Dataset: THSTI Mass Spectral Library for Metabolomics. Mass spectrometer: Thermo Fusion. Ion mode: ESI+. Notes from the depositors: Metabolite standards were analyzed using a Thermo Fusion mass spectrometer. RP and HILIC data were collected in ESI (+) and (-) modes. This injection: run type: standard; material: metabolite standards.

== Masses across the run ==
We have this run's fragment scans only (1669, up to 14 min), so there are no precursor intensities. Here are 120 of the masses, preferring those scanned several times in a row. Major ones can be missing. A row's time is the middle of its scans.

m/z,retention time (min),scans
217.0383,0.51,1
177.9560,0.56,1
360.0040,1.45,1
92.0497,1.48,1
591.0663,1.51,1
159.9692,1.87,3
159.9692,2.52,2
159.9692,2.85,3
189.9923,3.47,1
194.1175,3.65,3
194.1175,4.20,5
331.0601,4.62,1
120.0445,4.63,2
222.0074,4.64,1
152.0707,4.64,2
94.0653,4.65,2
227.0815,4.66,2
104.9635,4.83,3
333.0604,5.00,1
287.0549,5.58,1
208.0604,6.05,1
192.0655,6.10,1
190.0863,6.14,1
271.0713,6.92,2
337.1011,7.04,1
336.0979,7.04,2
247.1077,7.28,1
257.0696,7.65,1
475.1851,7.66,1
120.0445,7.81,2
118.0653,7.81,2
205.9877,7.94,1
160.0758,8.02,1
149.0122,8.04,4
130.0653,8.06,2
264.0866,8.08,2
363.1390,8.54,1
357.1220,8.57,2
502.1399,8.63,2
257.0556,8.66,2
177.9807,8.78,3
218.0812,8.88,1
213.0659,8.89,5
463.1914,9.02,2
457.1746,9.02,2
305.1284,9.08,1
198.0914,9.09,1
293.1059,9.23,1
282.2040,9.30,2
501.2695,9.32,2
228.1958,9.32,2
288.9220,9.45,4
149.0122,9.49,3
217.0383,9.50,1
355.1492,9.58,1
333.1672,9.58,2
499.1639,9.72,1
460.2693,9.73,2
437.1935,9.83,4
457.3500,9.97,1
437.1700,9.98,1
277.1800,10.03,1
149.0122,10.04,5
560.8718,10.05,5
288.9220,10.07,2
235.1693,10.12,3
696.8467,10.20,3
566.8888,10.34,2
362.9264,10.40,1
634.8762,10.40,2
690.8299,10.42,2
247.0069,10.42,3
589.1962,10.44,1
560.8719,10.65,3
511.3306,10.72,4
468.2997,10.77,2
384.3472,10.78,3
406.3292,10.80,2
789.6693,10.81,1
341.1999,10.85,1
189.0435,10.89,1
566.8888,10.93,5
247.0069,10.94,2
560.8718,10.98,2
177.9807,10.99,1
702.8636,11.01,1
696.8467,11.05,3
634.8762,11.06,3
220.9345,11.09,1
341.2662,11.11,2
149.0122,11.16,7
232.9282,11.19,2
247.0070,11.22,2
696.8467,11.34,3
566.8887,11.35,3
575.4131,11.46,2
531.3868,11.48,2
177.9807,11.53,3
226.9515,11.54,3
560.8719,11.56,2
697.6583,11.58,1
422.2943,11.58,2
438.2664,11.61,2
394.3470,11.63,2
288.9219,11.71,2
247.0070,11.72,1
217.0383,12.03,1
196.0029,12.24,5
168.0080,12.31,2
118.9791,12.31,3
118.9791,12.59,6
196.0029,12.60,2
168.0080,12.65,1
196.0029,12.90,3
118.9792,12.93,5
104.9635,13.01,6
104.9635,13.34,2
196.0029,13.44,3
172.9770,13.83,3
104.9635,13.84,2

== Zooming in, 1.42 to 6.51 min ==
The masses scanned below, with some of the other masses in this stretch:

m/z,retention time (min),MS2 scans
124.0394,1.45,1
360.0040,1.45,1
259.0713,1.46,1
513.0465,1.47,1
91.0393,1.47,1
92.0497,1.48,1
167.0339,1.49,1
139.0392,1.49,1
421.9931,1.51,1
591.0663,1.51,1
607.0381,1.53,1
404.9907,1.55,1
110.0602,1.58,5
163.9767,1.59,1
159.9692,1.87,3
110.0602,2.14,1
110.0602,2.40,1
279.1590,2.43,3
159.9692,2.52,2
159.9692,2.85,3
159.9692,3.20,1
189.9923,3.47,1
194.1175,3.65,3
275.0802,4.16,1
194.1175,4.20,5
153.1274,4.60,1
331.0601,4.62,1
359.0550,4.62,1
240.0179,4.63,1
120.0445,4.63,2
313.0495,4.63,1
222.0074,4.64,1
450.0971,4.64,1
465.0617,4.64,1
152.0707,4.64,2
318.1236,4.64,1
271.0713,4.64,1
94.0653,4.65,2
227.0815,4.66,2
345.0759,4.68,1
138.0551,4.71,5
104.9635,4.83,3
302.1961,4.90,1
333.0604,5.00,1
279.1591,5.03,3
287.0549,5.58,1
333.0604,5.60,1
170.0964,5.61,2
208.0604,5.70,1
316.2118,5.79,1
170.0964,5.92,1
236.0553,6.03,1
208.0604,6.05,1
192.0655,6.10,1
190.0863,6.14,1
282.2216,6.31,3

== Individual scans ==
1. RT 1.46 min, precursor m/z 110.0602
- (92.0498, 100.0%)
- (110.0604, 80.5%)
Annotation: C6H8NO+; most likely C6H7NO as [M+H]+. No structure assigned. (p = 0.92).
Fragment ions: 92.0498: C6H6N+ (loss of H2O); 110.0604: C6H8NO+ (precursor)
Chance of each structure for C6H7NO [M+H]+: 2-aminophenol, Nc1ccccc1O, p=0.34; not listed, p=0.66

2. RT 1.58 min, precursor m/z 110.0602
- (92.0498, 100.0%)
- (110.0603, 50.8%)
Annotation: C6H8NO+; most likely C6H7NO as [M+H]+. No structure assigned. (p = 0.93).
Fragment ions: 92.0498: C6H6N+ (loss of H2O); 110.0603: C6H8NO+ (precursor)
Chance of each structure for C6H7NO [M+H]+: 2-aminophenol, Nc1ccccc1O, p=0.34; 4-methyl-1H-pyridin-2-one, Cc1cc[nH]c(=O)c1, p=0.03; not listed, p=0.63

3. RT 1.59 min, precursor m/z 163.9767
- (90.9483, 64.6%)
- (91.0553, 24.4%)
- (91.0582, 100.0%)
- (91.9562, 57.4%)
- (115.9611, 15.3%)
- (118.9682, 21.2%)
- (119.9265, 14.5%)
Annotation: Reads as inorganic or metal-containing ion. (p = 0.80)

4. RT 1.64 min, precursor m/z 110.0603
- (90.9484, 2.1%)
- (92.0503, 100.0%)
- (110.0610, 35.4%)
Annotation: C6H8NO+; most likely C6H7NO as [M+H]+. No structure assigned. (p = 0.85).
Fragment ions: 92.0503: C6H6N+ (loss of H2O); 110.0610: C6H8NO+ (precursor)
Chance of each structure for C6H7NO [M+H]+: 3-pyridinemethanol, OCc1cccnc1, p=0.07; 1-(1H-pyrrol-2-yl)ethenol, C=C(O)c1ccc[nH]1, p=0.04; 2-aminophenol, Nc1ccccc1O, p=0.03; not listed, p=0.86

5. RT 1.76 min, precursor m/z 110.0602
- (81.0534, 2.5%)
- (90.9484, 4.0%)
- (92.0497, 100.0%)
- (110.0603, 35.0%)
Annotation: C6H8NO+; most likely C6H7NO as [M+H]+. No structure assigned. (p = 0.85).
Fragment ions: 92.0497: C6H6N+ (loss of H2O); 110.0603: C6H8NO+ (precursor)
Chance of each structure for C6H7NO [M+H]+: 3-pyridinemethanol, OCc1cccnc1, p=0.07; 1-(1H-pyrrol-2-yl)ethenol, C=C(O)c1ccc[nH]1, p=0.04; 2-aminophenol, Nc1ccccc1O, p=0.03; not listed, p=0.86

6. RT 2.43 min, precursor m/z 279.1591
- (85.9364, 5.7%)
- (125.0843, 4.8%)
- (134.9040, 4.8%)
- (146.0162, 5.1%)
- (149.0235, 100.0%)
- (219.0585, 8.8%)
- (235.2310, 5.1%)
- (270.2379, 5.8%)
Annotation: C16H23O4+; most likely C16H22O4 as [M+H]+. No structure assigned. (p = 0.95). Likely class: Benzene and substituted derivatives.
Fragment ions: 149.0235: C8H5O3+

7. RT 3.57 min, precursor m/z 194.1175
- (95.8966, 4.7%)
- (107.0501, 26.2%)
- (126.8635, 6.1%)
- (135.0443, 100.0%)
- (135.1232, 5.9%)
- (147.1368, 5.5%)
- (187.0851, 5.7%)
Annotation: The ion is C11H16NO2+. (p = 0.98).
Fragment ions: 107.0501: C7H7O+ (loss of C4H9NO); 135.0443: C8H7O2+ (loss of C3H9N)

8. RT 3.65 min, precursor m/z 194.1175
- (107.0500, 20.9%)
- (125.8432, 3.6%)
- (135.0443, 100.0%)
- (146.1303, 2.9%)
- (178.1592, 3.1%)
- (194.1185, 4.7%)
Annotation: The ion is C11H16NO2+. (p = 0.99).
Fragment ions: 107.0500: C7H7O+ (loss of C4H9NO); 135.0443: C8H7O2+ (loss of C3H9N); 194.1185: C11H16NO2+ (precursor)

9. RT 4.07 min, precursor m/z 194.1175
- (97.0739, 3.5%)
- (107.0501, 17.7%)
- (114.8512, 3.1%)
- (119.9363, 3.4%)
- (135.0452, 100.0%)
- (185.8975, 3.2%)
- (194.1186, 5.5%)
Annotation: The ion is C11H16NO2+. (p = 0.99).
Fragment ions: 107.0501: C7H7O+ (loss of C4H9NO); 135.0452: C8H7O2+ (loss of C3H9N); 194.1186: C11H16NO2+ (precursor)

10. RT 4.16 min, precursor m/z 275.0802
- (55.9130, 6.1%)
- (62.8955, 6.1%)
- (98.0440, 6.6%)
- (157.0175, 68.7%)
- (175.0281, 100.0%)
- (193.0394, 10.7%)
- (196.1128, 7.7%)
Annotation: Reads as metal adduct ion. (p = 0.50)

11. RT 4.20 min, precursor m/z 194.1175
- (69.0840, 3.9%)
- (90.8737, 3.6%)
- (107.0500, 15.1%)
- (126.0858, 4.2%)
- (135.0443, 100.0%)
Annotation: The ion is C11H16NO2+. (p = 0.99).
Fragment ions: 107.0500: C7H7O+ (loss of C4H9NO); 135.0443: C8H7O2+ (loss of C3H9N)

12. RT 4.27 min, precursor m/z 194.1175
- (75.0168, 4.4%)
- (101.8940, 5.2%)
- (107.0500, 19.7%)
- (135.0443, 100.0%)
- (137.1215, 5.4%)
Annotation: The ion is C11H16NO2+. (p = 0.99).
Fragment ions: 107.0500: C7H7O+ (loss of C4H9NO); 135.0443: C8H7O2+ (loss of C3H9N)

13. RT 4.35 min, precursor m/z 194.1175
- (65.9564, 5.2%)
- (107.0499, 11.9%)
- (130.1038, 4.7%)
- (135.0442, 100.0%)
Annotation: The ion is C11H16NO2+. (p = 0.99).
Fragment ions: 107.0499: C7H7O+ (loss of C4H9NO); 135.0442: C8H7O2+ (loss of C3H9N)

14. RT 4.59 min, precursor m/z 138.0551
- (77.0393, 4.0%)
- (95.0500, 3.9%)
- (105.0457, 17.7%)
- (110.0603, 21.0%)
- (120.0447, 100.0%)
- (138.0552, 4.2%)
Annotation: The ion is C7H8NO2+. (p = 1.00).
Fragment ions: 110.0603: C6H8NO+ (loss of CO); 120.0447: C7H6NO+ (loss of H2O); 138.0552: C7H8NO2+ (precursor)

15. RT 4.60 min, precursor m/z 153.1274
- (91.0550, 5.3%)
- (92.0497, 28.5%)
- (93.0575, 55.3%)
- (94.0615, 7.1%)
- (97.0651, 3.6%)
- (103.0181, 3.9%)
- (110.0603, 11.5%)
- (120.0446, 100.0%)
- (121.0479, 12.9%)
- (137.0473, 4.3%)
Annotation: Ion formula probably C10H17O+. Much of the strong signal is not assigned to this ion.

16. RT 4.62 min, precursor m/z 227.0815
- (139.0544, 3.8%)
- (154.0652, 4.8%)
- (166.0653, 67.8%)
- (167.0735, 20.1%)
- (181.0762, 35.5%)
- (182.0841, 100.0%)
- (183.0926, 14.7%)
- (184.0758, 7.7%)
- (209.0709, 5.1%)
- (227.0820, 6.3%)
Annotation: Ion formula probably C13H11N2O2+. This ion alone may not settle the call. (p = 0.85).
Fragment ions: 154.0652: C11H8N+ (loss of C2H3NO2); 166.0653: C12H8N+ (loss of CH3NO2); 167.0735: C12H9N+•; 182.0841: C12H10N2+•; 183.0926: C12H11N2+ (loss of CO2); 227.0820: C13H11N2O2+ (precursor)

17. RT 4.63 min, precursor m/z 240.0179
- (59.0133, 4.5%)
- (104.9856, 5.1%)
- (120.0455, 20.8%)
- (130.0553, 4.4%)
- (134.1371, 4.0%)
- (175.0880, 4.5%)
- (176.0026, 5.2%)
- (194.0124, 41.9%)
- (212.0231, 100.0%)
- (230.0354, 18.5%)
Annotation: Tentative formulas, best first: C6H10NO7S+ 0.09.

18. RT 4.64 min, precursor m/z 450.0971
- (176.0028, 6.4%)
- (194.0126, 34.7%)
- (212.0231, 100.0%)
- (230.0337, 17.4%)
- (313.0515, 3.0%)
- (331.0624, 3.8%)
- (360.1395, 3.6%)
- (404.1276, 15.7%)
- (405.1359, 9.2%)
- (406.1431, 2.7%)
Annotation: Tentative formulas, best first: C19H20N3O8S+ 0.54. The first would be C19H19N3O8S as [M+H]+. Under C19H20N3O8S+: assigned ions: 212.0231 C5H10NO6S+, 194.0126 C5H8NO5S+, 176.0028 C5H6NO4S+.

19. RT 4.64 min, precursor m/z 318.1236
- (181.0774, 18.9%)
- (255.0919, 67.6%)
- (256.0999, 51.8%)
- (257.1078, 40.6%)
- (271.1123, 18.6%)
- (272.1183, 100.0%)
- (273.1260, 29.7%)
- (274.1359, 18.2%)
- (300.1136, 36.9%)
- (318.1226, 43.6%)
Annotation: Ion formula probably C19H16N3O2+.

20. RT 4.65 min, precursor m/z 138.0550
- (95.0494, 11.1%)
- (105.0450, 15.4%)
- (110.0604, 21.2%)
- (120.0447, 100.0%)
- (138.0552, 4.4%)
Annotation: The ion is C7H8NO2+. (p = 1.00).
Fragment ions: 95.0494: C6H7O+ (loss of HNCO); 110.0604: C6H8NO+ (loss of CO); 120.0447: C7H6NO+ (loss of H2O); 138.0552: C7H8NO2+ (precursor)

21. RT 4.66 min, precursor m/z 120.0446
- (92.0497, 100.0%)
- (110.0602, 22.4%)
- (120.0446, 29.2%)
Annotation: The ion is C7H6NO+. May be an in-source fragment. (p = 1.00).
Fragment ions: 92.0497: C6H6N+ (loss of CO); 120.0446: C7H6NO+ (precursor)

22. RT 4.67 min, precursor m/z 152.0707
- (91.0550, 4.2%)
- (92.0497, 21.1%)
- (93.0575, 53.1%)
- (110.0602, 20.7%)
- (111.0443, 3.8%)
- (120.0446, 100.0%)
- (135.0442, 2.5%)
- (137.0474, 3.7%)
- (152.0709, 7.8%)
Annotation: The ion is C8H10NO2+. (p = 1.00).
Fragment ions: 91.0550: C7H7+ (loss of CH3NO2); 92.0497: C6H6N+ (loss of C2H4O2); 93.0575: C6H7N+•; 110.0602: C6H8NO+ (loss of C2H2O); 120.0446: C7H6NO+ (loss of CH4O); 152.0709: C8H10NO2+ (precursor)

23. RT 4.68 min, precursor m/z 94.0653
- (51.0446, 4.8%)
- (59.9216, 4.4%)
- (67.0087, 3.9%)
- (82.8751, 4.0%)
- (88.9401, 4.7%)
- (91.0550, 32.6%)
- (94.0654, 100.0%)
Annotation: The ion is C6H8N+. This scan alone may not settle the call.

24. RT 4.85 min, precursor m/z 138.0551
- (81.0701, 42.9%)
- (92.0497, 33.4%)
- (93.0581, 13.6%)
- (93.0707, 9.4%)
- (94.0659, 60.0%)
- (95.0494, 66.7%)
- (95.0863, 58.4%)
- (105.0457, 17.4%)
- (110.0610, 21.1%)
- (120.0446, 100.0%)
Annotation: The ion is C7H8NO2+. (p = 1.00).
Fragment ions: 92.0497: C6H6N+ (loss of CH2O2); 93.0581: C6H7N+•; 94.0659: C6H8N+ (loss of CO2); 95.0494: C6H7O+ (loss of HNCO); 110.0610: C6H8NO+ (loss of CO); 120.0446: C7H6NO+ (loss of H2O)

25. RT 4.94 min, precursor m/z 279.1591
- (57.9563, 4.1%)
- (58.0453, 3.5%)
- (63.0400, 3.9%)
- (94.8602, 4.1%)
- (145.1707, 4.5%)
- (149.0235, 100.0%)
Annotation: C16H23O4+; most likely C16H22O4 as [M+H]+. No structure assigned. (p = 0.95). Likely class: Benzene and substituted derivatives.
Fragment ions: 149.0235: C8H5O3+
Chance of each structure for C16H22O4 [M+H]+: Dibutyl phthalate, CCCCOC(=O)c1ccccc1C(=O)OCCCC, p=0.34; Diisobutyl phthalate, CC(C)COC(=O)c1ccccc1C(=O)OCC(C)C, p=0.08; Octyl hydrogen phthalate, CCCCCCCCOC(=O)c1ccccc1C(=O)O, p=0.06; not listed, p=0.52

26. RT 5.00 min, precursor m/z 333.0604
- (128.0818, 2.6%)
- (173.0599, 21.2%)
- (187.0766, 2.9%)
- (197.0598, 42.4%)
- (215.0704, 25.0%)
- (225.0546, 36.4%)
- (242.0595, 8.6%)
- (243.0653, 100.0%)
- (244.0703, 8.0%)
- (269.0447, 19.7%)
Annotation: Tentative formulas, best first: C10H14N4O7P+ 0.10.

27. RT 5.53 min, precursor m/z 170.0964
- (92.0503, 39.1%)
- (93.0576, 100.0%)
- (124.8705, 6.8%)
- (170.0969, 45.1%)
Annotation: The ion is C12H12N+. (p = 1.00).
Fragment ions: 92.0503: C6H6N+ (loss of C6H6); 93.0576: C6H7N+•; 170.0969: C12H12N+ (precursor)

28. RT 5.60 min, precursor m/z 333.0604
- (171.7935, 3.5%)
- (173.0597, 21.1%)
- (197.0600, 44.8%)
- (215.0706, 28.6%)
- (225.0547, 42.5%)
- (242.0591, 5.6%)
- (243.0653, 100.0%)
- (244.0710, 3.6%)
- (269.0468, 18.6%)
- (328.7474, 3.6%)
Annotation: Tentative formulas, best first: C10H14N4O7P+ 0.12. Neutral losses: CH2O2 + H2O to 269.0468.

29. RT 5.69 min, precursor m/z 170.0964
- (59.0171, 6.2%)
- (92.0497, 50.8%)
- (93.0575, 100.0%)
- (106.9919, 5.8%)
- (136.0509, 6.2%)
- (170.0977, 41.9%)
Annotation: The ion is C12H12N+. (p = 1.00). Likely class: Benzene and substituted derivatives.
Fragment ions: 92.0497: C6H6N+ (loss of C6H6); 93.0575: C6H7N+•; 170.0977: C12H12N+ (precursor)

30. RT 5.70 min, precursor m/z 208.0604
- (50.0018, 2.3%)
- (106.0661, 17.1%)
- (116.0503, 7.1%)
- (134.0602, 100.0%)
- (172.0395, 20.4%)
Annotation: The ion is C10H10NO4+. (p = 0.91).
Fragment ions: 106.0661: C7H8N+; 116.0503: C8H6N+ (loss of C2H4O4); 134.0602: C8H8NO+ (loss of C2H2O3); 172.0395: C10H6NO2+ (loss of 2 H2O)

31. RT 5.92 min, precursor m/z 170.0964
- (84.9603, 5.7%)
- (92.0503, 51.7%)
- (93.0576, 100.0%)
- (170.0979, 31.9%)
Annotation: The ion is C12H12N+. (p = 1.00).
Fragment ions: 92.0503: C6H6N+ (loss of C6H6); 93.0576: C6H7N+•; 170.0979: C12H12N+ (precursor)

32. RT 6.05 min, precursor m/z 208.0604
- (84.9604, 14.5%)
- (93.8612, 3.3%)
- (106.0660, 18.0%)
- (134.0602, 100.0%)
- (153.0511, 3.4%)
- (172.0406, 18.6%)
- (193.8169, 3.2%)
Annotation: The ion is C10H10NO4+. (p = 0.92).
Fragment ions: 106.0660: C7H8N+; 134.0602: C8H8NO+ (loss of C2H2O3); 172.0406: C10H6NO2+ (loss of 2 H2O)
Chance of each structure for C10H9NO4 [M+H]+: Cc1ncc(C=CC(=O)O)c(C=O)c1O, p=0.12; not listed, p=0.88

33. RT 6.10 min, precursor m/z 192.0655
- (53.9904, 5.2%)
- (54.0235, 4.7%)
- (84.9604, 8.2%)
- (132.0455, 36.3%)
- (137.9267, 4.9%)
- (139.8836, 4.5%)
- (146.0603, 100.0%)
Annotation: C10H10NO3+; most likely C10H9NO3 as [M+H]+. No structure assigned. (p = 0.99).
Fragment ions: 132.0455: C8H6NO+ (loss of C2H4O2); 146.0603: C9H8NO+ (loss of CH2O2)
Chance of each structure for C10H9NO3 [M+H]+: (2-oxo-2,3-dihydro-1H-indol-3-yl)acetic acid, O=C(O)CC1C(O)=Nc2ccccc21, p=0.50; not listed, p=0.50

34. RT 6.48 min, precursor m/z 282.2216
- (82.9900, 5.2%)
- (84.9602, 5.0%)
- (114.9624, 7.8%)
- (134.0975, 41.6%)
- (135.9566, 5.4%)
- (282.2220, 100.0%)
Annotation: C20H28N+; most likely C20H27N as [M+H]+. No structure assigned. (p = 0.90).
Fragment ions: 134.0975: C9H12N+; 282.2220: C20H28N+ (precursor)

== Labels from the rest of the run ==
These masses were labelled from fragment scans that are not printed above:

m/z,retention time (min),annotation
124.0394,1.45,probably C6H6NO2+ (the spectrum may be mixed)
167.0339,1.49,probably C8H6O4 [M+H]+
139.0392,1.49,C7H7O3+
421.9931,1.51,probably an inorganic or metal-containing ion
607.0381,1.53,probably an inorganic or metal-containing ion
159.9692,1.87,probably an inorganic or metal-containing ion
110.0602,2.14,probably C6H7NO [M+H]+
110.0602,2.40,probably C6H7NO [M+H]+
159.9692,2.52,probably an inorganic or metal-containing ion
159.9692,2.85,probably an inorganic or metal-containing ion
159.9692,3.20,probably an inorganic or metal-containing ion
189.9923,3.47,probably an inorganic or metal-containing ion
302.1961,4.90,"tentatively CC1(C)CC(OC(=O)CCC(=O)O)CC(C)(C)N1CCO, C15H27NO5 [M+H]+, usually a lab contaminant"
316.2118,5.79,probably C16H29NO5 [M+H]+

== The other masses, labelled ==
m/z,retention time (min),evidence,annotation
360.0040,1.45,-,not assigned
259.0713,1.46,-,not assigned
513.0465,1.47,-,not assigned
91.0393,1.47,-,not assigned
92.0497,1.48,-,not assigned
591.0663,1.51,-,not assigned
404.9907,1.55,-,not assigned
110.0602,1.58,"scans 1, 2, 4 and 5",probably C6H7NO [M+H]+
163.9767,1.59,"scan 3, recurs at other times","probably an inorganic or metal-containing ion (perhaps background, or a peak's tail)"
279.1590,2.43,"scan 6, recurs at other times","probably C16H22O4 [M+H]+ (perhaps background, or a peak's tail)"
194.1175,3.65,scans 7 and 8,C11H16NO2+
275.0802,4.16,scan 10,probably a metal adduct ion
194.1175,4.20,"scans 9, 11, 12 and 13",C11H16NO2+
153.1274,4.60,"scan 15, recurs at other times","tentatively C10H17O+ (the spectrum may be mixed) (perhaps background, or a peak's tail)"
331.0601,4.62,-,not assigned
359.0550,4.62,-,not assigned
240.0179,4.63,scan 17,not assigned
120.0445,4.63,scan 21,C7H6NO+
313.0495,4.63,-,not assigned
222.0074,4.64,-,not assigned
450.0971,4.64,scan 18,not assigned
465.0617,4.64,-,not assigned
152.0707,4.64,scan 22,C8H10NO2+
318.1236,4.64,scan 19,tentatively C19H16N3O2+
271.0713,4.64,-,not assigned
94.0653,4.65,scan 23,probably C6H8N+
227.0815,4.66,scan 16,tentatively C13H11N2O2+
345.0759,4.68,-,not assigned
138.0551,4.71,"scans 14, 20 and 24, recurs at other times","C7H8NO2+ (perhaps background, or a peak's tail)"
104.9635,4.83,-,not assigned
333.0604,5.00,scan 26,not assigned
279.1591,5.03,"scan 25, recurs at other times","probably C16H22O4 [M+H]+ (perhaps background, or a peak's tail)"
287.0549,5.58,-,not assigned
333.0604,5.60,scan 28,not assigned
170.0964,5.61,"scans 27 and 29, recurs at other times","C12H12N+ (perhaps background, or a peak's tail)"
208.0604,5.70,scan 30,C10H10NO4+
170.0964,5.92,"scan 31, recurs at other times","C12H12N+ (perhaps background, or a peak's tail)"
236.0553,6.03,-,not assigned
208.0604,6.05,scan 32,C10H10NO4+
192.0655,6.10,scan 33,probably C10H9NO3 [M+H]+
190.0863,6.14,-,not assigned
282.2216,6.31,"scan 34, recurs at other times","probably C20H27N [M+H]+ (perhaps background, or a peak's tail)"